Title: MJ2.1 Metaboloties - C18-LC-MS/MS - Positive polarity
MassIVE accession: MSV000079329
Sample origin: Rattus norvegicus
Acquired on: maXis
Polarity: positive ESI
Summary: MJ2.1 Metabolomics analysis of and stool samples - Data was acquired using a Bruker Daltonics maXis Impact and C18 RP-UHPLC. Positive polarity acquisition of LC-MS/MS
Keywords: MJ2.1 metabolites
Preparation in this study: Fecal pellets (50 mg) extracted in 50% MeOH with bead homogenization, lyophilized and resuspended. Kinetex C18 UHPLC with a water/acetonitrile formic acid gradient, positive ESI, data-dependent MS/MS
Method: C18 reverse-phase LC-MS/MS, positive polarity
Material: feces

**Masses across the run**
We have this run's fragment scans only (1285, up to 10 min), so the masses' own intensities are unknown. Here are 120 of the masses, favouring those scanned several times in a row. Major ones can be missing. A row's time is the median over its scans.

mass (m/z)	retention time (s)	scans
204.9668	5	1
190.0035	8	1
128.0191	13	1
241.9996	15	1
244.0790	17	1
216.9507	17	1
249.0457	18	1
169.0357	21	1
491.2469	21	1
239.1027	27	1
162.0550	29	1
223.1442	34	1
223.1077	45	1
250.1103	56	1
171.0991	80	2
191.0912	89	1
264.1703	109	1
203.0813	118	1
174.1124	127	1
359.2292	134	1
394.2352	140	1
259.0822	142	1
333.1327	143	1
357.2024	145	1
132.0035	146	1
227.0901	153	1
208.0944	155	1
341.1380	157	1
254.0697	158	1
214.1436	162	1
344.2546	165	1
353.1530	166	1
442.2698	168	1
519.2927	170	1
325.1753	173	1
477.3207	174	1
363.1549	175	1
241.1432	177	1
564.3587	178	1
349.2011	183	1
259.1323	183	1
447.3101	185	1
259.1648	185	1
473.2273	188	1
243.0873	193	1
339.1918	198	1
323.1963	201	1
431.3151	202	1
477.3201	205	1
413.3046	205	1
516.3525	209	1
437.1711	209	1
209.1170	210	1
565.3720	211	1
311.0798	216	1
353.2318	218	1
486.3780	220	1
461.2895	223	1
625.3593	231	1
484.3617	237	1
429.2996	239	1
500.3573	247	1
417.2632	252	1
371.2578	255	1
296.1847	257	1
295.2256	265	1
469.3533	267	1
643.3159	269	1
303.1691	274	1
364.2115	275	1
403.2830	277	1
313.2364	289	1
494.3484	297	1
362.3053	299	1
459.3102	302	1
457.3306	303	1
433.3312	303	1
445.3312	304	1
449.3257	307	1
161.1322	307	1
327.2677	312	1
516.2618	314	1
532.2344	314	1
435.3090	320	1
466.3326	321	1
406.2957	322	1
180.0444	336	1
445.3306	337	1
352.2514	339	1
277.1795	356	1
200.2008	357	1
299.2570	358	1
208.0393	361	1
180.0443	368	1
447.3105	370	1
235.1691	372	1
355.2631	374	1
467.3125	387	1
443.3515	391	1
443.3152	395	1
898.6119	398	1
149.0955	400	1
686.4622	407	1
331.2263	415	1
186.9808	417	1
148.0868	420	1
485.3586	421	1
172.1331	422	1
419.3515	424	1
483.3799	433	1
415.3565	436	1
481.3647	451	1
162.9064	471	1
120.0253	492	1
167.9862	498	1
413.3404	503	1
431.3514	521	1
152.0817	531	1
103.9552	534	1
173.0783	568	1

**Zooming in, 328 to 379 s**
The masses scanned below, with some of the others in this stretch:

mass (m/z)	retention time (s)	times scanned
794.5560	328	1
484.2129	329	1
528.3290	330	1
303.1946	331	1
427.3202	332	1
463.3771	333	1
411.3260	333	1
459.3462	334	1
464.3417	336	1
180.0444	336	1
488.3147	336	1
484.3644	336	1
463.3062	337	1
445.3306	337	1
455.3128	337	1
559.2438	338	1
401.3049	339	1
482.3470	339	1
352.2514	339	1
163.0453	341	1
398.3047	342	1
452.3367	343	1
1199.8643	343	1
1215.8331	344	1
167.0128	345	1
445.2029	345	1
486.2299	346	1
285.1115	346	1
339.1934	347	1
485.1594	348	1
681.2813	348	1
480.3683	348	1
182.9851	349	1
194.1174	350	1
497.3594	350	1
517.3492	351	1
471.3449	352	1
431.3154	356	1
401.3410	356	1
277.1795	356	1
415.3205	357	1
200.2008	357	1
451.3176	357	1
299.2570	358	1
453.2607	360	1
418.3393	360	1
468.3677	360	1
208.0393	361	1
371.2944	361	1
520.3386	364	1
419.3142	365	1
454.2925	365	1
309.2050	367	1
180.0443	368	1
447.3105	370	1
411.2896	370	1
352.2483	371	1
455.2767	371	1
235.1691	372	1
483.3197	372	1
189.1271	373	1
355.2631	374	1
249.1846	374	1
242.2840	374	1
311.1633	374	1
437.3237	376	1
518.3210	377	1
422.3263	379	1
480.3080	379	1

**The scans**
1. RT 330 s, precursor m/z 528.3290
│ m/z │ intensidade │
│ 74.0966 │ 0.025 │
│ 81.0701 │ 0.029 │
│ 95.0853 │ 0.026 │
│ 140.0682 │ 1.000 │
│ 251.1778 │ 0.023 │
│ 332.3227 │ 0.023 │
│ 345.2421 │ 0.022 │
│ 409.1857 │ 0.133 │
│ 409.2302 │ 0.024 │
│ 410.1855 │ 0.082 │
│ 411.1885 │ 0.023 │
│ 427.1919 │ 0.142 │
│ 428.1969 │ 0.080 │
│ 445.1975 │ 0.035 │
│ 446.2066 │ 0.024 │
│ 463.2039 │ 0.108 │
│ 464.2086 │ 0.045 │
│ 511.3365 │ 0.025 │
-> Tentative composition C29H47NNaO6+. (p = 0.51).
Fragment ions:
  140.0682 = C5H11NNaO2+

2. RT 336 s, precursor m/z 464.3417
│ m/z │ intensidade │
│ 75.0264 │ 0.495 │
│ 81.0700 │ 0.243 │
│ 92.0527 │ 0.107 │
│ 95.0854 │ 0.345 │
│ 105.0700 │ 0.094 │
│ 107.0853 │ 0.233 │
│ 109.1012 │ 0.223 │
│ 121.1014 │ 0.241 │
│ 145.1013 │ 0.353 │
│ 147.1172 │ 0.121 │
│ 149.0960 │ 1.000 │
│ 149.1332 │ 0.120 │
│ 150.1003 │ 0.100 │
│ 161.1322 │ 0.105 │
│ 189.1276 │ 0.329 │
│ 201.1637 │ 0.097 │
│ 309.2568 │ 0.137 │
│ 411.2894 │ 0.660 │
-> Small ions: 161.1322 C12H17+, 149.1332 C11H17+, 149.0960 C10H13O+, 147.1172 C11H15+, 145.1013 C11H13+, 121.1014 C9H13+, 109.1012 C8H13+, 107.0853 C8H11+, 105.0700 C8H9+, 95.0854 C7H11+, 81.0700 C6H9+. No formula scored well. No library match.

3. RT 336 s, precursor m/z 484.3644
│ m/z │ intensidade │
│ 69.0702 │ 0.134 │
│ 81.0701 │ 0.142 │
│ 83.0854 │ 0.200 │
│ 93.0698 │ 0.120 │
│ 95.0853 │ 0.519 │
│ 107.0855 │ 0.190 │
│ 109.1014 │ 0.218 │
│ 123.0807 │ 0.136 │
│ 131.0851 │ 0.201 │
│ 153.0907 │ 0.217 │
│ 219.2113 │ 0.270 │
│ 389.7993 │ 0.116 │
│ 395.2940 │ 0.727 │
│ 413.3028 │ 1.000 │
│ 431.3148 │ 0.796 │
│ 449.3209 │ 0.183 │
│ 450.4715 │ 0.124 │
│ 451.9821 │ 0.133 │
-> Tentative composition C27H50NO6+. (p = 0.55).
Fragment ions:
  431.3148 = C27H43O4+
  395.2940 = C27H39O2+
  219.2113 = C16H27+
  153.0907 = C9H13O2+
  131.0851 = C10H11+
  123.0807 = C8H11O+
  109.1014 = C8H13+
  107.0855 = C8H11+
  95.0853 = C7H11+
  93.0698 = C7H9+
  83.0854 = C6H11+
  81.0701 = C6H9+
  69.0702 = C5H9+

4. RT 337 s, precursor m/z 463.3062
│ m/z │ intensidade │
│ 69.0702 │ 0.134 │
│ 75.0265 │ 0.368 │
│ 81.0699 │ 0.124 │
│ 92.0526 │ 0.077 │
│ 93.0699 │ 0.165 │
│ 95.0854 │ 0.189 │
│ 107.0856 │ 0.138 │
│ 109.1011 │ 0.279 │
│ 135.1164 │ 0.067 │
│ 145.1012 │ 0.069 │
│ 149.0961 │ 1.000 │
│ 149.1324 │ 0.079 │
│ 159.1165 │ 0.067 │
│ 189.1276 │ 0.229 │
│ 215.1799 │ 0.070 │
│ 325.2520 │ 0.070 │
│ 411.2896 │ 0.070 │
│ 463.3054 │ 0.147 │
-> Tentative composition C27H43O6+. (p = 0.53).
Fragment ions:
  463.3054 = precursor
  325.2520 = C23H33O+
  215.1799 = C16H23+
  189.1276 = C13H17O+
  159.1165 = C12H15+
  149.1324 = C11H17+
  149.0961 = C10H13O+
  145.1012 = C11H13+
  135.1164 = C10H15+
  109.1011 = C8H13+
  107.0856 = C8H11+
  95.0854 = C7H11+
  93.0699 = C7H9+
  81.0699 = C6H9+
  69.0702 = C5H9+

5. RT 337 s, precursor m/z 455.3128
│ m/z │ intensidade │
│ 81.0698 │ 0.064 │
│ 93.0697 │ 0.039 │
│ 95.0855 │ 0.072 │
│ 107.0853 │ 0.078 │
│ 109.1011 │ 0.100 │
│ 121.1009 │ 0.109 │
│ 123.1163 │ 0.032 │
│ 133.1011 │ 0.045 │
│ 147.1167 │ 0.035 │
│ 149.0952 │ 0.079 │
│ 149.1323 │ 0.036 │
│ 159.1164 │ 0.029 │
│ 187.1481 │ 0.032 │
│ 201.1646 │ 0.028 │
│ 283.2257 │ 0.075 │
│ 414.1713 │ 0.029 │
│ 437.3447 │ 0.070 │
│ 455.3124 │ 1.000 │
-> Tentative composition C27H44NaO4+. (p = 0.84).
Structure candidates for C27H44O4 [M+Na]+, most likely first:
  Calcitetrol, C=C1C(=CC=C2CCCC3(C)C2CCC3C(C)CCC(O)C(C)(C)O)CC(O)CC1O, p=0.10
  not listed, p=0.90
Fragment ions:
  455.3124 = precursor
  201.1646 = C15H21+
  187.1481 = C14H19+
  159.1164 = C12H15+
  149.1323 = C11H17+
  149.0952 = C10H13O+
  147.1167 = C11H15+
  133.1011 = C10H13+
  123.1163 = C9H15+
  121.1009 = C9H13+
  109.1011 = C8H13+
  107.0853 = C8H11+
  95.0855 = C7H11+
  93.0697 = C7H9+
  81.0698 = C6H9+

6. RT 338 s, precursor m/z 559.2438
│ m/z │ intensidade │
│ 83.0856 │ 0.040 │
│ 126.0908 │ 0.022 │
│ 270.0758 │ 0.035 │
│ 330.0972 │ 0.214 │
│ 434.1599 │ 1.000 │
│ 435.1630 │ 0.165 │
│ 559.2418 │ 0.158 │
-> Ranked ion formulas (unconfirmed): C27H40N2NaO7S+ 0.25. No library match.

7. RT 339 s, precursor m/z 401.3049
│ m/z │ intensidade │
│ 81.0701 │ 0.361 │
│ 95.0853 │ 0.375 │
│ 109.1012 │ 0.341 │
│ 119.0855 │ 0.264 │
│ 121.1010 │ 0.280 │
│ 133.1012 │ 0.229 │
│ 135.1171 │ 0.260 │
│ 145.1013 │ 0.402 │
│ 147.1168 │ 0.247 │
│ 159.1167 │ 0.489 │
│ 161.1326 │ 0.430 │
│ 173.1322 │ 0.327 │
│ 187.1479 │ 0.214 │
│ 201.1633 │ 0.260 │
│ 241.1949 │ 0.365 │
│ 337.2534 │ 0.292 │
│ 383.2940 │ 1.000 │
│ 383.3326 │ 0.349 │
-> Tentatively CCOC(=O)CCC(C)C1CCC2C3C(O)C(O)C4CC(O)CCC4(C)C3CCC12C (C26H44O5, [M+H-2H2O]+). (p = 0.54). Class: Steroids and steroid derivatives.
Structure candidates, most likely first:
  CCOC(=O)CCC(C)C1CCC2C3C(O)C(O)C4CC(O)CCC4(C)C3CCC12C as [M+H-2H2O]+, p=0.54
  CCOC(=O)CCC(C)C1CCC2C3C=CC4=CC(O)CCC4(C)C3CCC12C as [M+H]+, p=0.04
  not listed, p=0.42
Fragment ions:
  383.2940 = C26H39O2+
  337.2534 = C24H33O+
  241.1949 = C18H25+
  201.1633 = C15H21+
  187.1479 = C14H19+
  173.1322 = C13H17+
  161.1326 = C12H17+
  159.1167 = C12H15+
  147.1168 = C11H15+
  145.1013 = C11H13+
  135.1171 = C10H15+
  133.1012 = C10H13+
  121.1010 = C9H13+
  119.0855 = C9H11+
  109.1012 = C8H13+
  95.0853 = C7H11+
  81.0701 = C6H9+

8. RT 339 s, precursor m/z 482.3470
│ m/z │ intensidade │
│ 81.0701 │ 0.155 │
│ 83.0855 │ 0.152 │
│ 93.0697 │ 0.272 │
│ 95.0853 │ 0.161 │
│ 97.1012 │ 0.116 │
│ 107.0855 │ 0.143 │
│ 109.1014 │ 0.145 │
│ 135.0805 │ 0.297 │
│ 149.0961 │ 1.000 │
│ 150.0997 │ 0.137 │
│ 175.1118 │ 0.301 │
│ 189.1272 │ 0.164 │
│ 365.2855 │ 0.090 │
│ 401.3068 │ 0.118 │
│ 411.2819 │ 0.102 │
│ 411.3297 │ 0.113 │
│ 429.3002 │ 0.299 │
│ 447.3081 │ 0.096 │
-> Tentative composition C27H48NO6+. (p = 0.76).
Fragment ions:
  429.3002 = C27H41O4+
  401.3068 = C26H41O3+
  365.2855 = C26H37O+
  189.1272 = C13H17O+
  175.1118 = C12H15O+
  149.0961 = C10H13O+
  135.0805 = C9H11O+
  109.1014 = C8H13+
  107.0855 = C8H11+
  97.1012 = C7H13+
  95.0853 = C7H11+
  93.0697 = C7H9+
  83.0855 = C6H11+
  81.0701 = C6H9+

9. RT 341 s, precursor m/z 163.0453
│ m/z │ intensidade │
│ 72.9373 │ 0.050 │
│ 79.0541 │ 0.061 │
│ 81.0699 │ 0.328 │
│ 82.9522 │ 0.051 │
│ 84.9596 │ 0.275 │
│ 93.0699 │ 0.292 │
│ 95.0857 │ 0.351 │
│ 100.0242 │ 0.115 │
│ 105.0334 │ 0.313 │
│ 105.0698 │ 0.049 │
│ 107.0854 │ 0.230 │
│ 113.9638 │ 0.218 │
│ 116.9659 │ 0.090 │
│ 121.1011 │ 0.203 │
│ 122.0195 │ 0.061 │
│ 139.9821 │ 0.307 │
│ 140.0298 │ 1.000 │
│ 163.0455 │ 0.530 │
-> No formula scored well. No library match.

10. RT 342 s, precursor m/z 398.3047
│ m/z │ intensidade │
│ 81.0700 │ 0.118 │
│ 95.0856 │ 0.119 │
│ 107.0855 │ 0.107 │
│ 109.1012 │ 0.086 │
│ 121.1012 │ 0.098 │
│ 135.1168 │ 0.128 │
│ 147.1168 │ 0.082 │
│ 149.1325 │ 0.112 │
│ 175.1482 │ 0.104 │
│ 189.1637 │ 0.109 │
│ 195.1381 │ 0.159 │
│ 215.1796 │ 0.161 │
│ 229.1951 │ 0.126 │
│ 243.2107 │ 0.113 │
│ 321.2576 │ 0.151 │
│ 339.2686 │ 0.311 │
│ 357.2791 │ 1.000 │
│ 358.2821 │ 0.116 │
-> Tentative composition C26H40NO2+. (p = 0.65).
Structure candidates for C26H43NO4 [M+H-2H2O]+, most likely first:
  CC(=O)NC1CC2CC(O)CCC2(C)C2CCC3(C)C(C(C)CCC(=O)O)CCC3C12, p=0.10
  CC(=O)NC1CCC2(C)C(C1)CC(O)C1C2CCC2(C)C(C(C)CCC(=O)O)CCC12 (in silico), p=0.07
  not listed, p=0.83
Fragment ions:
  357.2791 = C24H37O2+
  339.2686 = C24H35O+
  321.2576 = C24H33+
  243.2107 = C18H27+
  229.1951 = C17H25+
  215.1796 = C16H23+
  195.1381 = C12H19O2+
  189.1637 = C14H21+
  175.1482 = C13H19+
  149.1325 = C11H17+
  147.1168 = C11H15+
  135.1168 = C10H15+
  121.1012 = C9H13+
  109.1012 = C8H13+
  107.0855 = C8H11+
  95.0856 = C7H11+
  81.0700 = C6H9+

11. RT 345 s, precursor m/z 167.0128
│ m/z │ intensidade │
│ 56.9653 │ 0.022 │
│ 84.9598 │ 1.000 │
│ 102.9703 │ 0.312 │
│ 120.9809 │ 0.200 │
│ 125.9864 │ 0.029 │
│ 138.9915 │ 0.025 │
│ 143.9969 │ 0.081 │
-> Likely inorganic or metal-containing ion. (p = 0.80)

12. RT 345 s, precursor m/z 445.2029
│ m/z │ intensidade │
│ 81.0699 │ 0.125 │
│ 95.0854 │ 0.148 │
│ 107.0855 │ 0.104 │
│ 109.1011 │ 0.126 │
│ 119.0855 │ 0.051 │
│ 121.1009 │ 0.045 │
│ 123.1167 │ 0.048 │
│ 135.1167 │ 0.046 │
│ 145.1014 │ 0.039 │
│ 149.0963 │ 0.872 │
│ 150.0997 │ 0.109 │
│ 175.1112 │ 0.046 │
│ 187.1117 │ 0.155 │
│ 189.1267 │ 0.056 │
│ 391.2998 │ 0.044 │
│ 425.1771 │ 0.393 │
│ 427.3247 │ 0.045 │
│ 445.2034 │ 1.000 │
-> Ranked ion formulas (unconfirmed): C16H33N2O12+ 0.50; C25H33O5S+ 0.11; C19H34NaO10+ 0.09. Top candidate: [M+H]+ of C16H32N2O12. If C16H33N2O12+: peaks explained: 189.1267 C13H17O+, 187.1117 C13H15O+, 175.1112 C12H15O+, 149.0963 C10H13O+, 145.1014 C11H13+, 135.1167 C10H15+, 123.1167 C9H15+, 121.1009 C9H13+, 119.0855 C9H11+, 109.1011 C8H13+, 107.0855 C8H11+, 95.0854 C7H11+, 81.0699 C6H9+. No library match.

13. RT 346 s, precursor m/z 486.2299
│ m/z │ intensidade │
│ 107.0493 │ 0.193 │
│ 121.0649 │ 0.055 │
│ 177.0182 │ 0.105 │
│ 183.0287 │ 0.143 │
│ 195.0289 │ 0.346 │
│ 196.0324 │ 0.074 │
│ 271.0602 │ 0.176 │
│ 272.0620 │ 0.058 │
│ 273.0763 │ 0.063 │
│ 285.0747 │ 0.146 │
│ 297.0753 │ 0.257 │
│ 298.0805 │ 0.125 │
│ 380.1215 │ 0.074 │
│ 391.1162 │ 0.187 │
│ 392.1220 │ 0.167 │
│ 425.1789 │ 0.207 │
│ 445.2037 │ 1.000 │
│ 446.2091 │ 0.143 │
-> Small ions: 121.0649 C8H9O+, 107.0493 C7H7O+. No formula scored well. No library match.

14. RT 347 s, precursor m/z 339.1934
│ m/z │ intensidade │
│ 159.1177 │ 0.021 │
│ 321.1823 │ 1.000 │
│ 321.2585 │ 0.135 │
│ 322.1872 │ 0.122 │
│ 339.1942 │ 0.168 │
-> C20H28NaO3+; most likely C20H28O3 as [M+Na]+. No structure assigned. (p = 0.89).
Structure candidates for C20H28O3 [M+Na]+, most likely first:
  CC(C)(O)c1ccc2c(c1)CCC1C(C)(C(=O)O)CCCC21C, p=0.45
  CC(C)c1ccc2c(c1)C(O)CC1C(C)(C(=O)O)CCCC21C, p=0.10
  not listed, p=0.45
Fragment ions:
  339.1942 = precursor
  321.1823 = C20H26NaO2+

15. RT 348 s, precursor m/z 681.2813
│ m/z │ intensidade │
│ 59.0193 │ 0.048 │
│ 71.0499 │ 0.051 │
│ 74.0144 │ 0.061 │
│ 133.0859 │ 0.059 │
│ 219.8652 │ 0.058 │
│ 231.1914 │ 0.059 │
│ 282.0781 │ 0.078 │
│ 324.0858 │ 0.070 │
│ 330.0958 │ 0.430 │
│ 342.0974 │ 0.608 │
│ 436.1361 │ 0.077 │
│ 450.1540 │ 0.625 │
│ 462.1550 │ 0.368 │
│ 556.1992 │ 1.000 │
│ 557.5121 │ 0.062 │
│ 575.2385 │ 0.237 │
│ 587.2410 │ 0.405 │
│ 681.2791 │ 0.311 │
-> Tentative composition C39H41N2O9+. (p = 0.66).
Fragment ions:
  681.2791 = precursor
  575.2385 = C32H35N2O8+
  556.1992 = C32H30NO8+
  462.1550 = C26H24NO7+
  450.1540 = C25H24NO7+
  342.0974 = C18H16NO6+
  330.0958 = C17H16NO6+
  324.0858 = C18H14NO5+
  71.0499 = C4H7O+

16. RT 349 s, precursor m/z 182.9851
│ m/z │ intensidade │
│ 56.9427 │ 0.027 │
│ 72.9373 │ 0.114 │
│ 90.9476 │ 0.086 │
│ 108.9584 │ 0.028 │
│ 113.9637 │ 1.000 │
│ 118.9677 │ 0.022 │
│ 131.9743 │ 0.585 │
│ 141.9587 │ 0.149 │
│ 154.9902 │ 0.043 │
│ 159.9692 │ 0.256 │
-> Likely inorganic or metal-containing ion. (p = 0.80)

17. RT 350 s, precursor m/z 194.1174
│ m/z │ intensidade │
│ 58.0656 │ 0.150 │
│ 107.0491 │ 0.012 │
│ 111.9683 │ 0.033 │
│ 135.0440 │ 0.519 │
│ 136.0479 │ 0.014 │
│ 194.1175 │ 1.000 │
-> Tentatively (4-carboxyphenyl)methyl-trimethylazanium, C[N+](C)(C)Cc1ccc(C(=O)O)cc1 (C11H16NO2, [M]+). (p = 0.58).
Structure candidates for C11H16NO2 [M]+, most likely first:
  (4-carboxyphenyl)methyl-trimethylazanium, C[N+](C)(C)Cc1ccc(C(=O)O)cc1, p=0.58
  (3-carboxyphenyl)methyl-trimethylazanium, C[N+](C)(C)Cc1cccc(C(=O)O)c1, p=0.06
  not listed, p=0.36
Fragment ions:
  194.1175 = precursor
  135.0440 = C8H7O2+
  58.0656 = C3H8N+

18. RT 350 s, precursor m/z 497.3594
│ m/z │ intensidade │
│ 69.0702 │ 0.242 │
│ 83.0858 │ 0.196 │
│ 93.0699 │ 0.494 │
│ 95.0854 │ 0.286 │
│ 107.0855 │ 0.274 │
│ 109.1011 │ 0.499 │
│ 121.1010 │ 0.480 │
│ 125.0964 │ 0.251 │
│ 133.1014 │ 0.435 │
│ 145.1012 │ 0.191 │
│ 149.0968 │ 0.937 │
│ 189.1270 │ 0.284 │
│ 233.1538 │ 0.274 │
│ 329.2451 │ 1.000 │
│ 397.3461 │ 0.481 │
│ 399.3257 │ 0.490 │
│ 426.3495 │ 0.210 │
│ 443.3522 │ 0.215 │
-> Small ions: 149.0968 C10H13O+, 145.1012 C11H13+, 133.1014 C10H13+, 125.0964 C8H13O+, 121.1010 C9H13+, 109.1011 C8H13+, 107.0855 C8H11+, 95.0854 C7H11+, 93.0699 C7H9+, 83.0858 C6H11+, 69.0702 C5H9+. Ranked ion formulas (unconfirmed): C30H50NaO4+ 0.25. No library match.

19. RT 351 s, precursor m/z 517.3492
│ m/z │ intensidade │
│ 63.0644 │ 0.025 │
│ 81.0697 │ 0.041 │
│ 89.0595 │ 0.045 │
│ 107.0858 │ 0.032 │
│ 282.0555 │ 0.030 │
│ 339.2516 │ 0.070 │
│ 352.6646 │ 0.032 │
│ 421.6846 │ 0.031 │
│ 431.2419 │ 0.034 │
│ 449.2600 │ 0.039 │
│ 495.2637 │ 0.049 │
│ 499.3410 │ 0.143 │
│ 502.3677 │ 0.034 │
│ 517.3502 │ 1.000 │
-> Tentative composition C29H50NaO6+. (p = 0.74).
Fragment ions:
  517.3502 = precursor
  499.3410 = C29H48NaO5+
  431.2419 = C23H36NaO6+
  107.0858 = C8H11+
  81.0697 = C6H9+

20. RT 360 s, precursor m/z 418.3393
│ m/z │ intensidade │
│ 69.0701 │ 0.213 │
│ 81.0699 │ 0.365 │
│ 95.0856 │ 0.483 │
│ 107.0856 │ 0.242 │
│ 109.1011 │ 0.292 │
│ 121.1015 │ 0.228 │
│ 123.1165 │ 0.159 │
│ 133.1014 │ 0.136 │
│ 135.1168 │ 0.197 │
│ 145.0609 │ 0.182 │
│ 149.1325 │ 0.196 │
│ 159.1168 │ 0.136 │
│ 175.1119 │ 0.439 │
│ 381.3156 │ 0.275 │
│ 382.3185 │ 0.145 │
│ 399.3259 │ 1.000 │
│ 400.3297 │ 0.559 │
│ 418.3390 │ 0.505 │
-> Tentative composition C27H45O3+. The selected precursor is its M+1 isotope peak. (p = 0.81)

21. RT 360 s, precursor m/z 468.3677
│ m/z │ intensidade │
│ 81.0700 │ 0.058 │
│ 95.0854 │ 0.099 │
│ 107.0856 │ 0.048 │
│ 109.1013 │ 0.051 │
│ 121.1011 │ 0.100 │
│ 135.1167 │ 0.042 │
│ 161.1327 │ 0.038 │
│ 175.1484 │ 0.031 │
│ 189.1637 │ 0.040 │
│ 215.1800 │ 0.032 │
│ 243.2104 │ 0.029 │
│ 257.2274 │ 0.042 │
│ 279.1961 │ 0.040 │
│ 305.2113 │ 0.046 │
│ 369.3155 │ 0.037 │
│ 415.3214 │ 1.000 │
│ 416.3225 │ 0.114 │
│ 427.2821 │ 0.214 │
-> Composition C27H50NO5+; not identified further. (p = 1.00). Class: Steroids and steroid derivatives.
Structure candidates for C27H46O5 [M+NH4]+, most likely first:
  CC(CCC(=O)OCCCO)C1CCC2C3C(O)CC4CC(O)CCC4(C)C3CCC12C, p=0.07
  CC(CCC(=O)OCCCO)C1CCC2C3CCC4CC(O)CCC4(C)C3CC(O)C12C, p=0.05
  not listed, p=0.88
Fragment ions:
  415.3214 = C27H43O3+
  257.2274 = C19H29+
  135.1167 = C10H15+
  121.1011 = C9H13+
  109.1013 = C8H13+
  107.0856 = C8H11+
  95.0854 = C7H11+
  81.0700 = C6H9+

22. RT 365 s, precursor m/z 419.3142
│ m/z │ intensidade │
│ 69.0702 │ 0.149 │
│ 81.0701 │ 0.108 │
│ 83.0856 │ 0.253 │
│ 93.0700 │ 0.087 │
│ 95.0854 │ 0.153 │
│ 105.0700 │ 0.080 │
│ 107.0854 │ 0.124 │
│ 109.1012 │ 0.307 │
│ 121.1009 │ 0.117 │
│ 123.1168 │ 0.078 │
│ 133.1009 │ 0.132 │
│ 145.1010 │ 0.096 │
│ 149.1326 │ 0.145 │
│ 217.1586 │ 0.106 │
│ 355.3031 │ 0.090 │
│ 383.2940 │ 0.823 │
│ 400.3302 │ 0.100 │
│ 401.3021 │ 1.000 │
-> Composition C26H43O4+; not identified further. (p = 0.98).
Fragment ions:
  383.2940 = C26H39O2+
  217.1586 = C15H21O+
  149.1326 = C11H17+
  145.1010 = C11H13+
  133.1009 = C10H13+
  123.1168 = C9H15+
  121.1009 = C9H13+
  109.1012 = C8H13+
  107.0854 = C8H11+
  105.0700 = C8H9+
  95.0854 = C7H11+
  93.0700 = C7H9+
  83.0856 = C6H11+
  81.0701 = C6H9+
  69.0702 = C5H9+

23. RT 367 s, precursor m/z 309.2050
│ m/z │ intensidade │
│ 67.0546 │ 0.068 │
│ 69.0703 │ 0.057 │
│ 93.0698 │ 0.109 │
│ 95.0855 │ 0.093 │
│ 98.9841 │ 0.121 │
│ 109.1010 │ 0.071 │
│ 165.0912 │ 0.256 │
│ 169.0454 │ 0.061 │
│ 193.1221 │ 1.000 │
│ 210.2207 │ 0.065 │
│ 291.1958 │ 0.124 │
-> Composition C18H29O4+; not identified further. (p = 1.00).
Fragment ions:
  291.1958 = C18H27O3+
  193.1221 = C12H17O2+
  165.0912 = C10H13O2+
  109.1010 = C8H13+
  95.0855 = C7H11+
  93.0698 = C7H9+
  69.0703 = C5H9+
  67.0546 = C5H7+

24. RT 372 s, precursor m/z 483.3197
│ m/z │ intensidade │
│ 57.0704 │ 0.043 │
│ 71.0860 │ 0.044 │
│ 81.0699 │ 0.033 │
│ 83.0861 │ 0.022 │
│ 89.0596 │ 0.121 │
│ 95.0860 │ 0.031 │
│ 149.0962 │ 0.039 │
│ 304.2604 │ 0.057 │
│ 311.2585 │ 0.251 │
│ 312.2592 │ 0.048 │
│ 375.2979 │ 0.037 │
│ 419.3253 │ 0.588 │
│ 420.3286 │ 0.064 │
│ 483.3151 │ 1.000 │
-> Small ions: 149.0962 C10H13O+, 95.0860 C7H11+, 89.0596 C4H9O2+, 81.0699 C6H9+, 71.0860 C5H11+, 57.0704 C4H9+. Ranked ion formulas (unconfirmed): C29H43N2O4+ 0.12. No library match.

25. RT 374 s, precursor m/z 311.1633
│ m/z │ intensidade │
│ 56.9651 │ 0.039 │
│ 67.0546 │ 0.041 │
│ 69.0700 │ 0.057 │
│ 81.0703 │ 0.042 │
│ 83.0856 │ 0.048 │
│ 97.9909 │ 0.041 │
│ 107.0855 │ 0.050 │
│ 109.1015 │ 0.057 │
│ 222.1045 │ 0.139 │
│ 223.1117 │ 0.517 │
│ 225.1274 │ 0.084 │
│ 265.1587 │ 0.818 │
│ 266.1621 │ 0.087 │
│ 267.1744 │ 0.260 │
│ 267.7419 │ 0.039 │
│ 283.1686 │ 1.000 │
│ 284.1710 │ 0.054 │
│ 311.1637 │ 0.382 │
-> Composition C20H23O3+; not identified further. (p = 0.97).
Fragment ions:
  311.1637 = precursor
  283.1686 = C19H23O2+
  267.1744 = C19H23O+
  265.1587 = C19H21O+
  225.1274 = C16H17O+
  223.1117 = C16H15O+
  222.1045 = C16H14O+•
  109.1015 = C8H13+
  107.0855 = C8H11+
  83.0856 = C6H11+
  81.0703 = C6H9+
  69.0700 = C5H9+
  67.0546 = C5H7+

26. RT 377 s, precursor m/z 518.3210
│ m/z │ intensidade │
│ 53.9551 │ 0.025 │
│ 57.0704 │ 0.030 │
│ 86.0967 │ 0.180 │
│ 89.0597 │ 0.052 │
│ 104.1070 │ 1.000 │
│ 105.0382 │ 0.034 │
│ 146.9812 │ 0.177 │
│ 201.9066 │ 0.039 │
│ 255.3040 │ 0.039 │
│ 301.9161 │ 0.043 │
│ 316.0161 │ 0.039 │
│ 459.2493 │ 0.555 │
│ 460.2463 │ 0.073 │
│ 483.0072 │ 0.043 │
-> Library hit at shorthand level: LPC 16:0 | C24H50NO7P | [M+Na]+. Branching and the place of the chain on the backbone are not determined. (lysophosphatidylcholine).
Fragment ions:
  459.2493 = C21H41NaO7P+
  146.9812 = C2H5NaO4P+
  104.1070 = C5H14NO+
  86.0967 = C5H12N+
  57.0704 = C4H9+

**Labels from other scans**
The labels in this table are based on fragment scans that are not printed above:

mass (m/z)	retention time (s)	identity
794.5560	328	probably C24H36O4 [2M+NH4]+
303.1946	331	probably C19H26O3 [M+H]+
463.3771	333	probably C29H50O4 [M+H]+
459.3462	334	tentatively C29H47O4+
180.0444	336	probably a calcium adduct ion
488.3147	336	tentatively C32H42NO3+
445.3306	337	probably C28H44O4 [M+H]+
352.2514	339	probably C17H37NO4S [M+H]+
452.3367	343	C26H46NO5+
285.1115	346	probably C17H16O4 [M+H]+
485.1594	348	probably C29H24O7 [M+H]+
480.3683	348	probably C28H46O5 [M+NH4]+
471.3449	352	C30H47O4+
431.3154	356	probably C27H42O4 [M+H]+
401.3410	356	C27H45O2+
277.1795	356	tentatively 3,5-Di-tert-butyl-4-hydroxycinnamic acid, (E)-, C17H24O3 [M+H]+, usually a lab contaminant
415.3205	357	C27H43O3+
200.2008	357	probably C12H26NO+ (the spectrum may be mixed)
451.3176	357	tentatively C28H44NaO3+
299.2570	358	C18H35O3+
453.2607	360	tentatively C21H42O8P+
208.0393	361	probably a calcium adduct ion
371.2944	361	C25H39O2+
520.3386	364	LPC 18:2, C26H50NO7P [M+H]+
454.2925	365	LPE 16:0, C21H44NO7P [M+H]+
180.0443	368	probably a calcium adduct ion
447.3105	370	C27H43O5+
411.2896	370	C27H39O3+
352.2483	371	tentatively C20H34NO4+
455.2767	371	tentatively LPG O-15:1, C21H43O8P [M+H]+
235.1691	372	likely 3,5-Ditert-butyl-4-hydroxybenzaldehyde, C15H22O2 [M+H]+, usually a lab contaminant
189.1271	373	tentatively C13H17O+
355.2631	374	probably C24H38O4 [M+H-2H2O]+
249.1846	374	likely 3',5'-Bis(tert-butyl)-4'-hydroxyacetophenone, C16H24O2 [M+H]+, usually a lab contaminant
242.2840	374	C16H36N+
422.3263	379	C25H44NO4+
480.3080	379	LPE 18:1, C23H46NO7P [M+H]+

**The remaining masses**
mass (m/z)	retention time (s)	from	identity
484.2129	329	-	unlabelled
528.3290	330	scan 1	tentatively C29H47NNaO6+
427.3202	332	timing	probably [M+H-H2O]+ of the molecule that gives 445.3306 (C28H44O4)
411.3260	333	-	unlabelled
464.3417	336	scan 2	unlabelled
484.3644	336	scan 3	tentatively C27H50NO6+
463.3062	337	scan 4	tentatively C27H43O6+
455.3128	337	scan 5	tentatively C27H44NaO4+
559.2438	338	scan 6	unlabelled
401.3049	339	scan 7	tentatively CCOC(=O)CCC(C)C1CCC2C3C(O)C(O)C4CC(O)CCC4(C)C3CCC12C, C26H44O5 [M+H-2H2O]+
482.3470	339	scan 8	tentatively C27H48NO6+
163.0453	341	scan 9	unlabelled
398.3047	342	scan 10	tentatively C26H40NO2+
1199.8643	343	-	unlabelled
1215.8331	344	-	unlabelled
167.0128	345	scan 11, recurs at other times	probably an inorganic or metal-containing ion (perhaps background, or a peak's tail)
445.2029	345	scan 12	unlabelled
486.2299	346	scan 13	unlabelled
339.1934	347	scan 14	probably C20H28O3 [M+Na]+
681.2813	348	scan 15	tentatively C39H41N2O9+
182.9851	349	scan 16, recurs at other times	probably an inorganic or metal-containing ion (perhaps background, or a peak's tail)
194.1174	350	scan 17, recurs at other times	tentatively (4-carboxyphenyl)methyl-trimethylazanium, C11H16NO2 [M]+, usually a lab contaminant (perhaps background, or a peak's tail)
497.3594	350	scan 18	unlabelled
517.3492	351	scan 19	tentatively C29H50NaO6+
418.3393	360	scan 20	perhaps an isotope peak of C27H45O3+
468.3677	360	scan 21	C27H50NO5+
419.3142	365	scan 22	C26H43O4+
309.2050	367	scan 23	C18H29O4+
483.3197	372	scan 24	unlabelled
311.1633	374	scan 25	C20H23O3+
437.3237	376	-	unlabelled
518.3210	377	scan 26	putatively LPC 16:0, C24H50NO7P [M+Na]+

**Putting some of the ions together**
- At 337 s, 2 masses probably come from one molecule, C28H44O4: 445.3306 [M+H]+ and 427.3202 [M+H-H2O]+.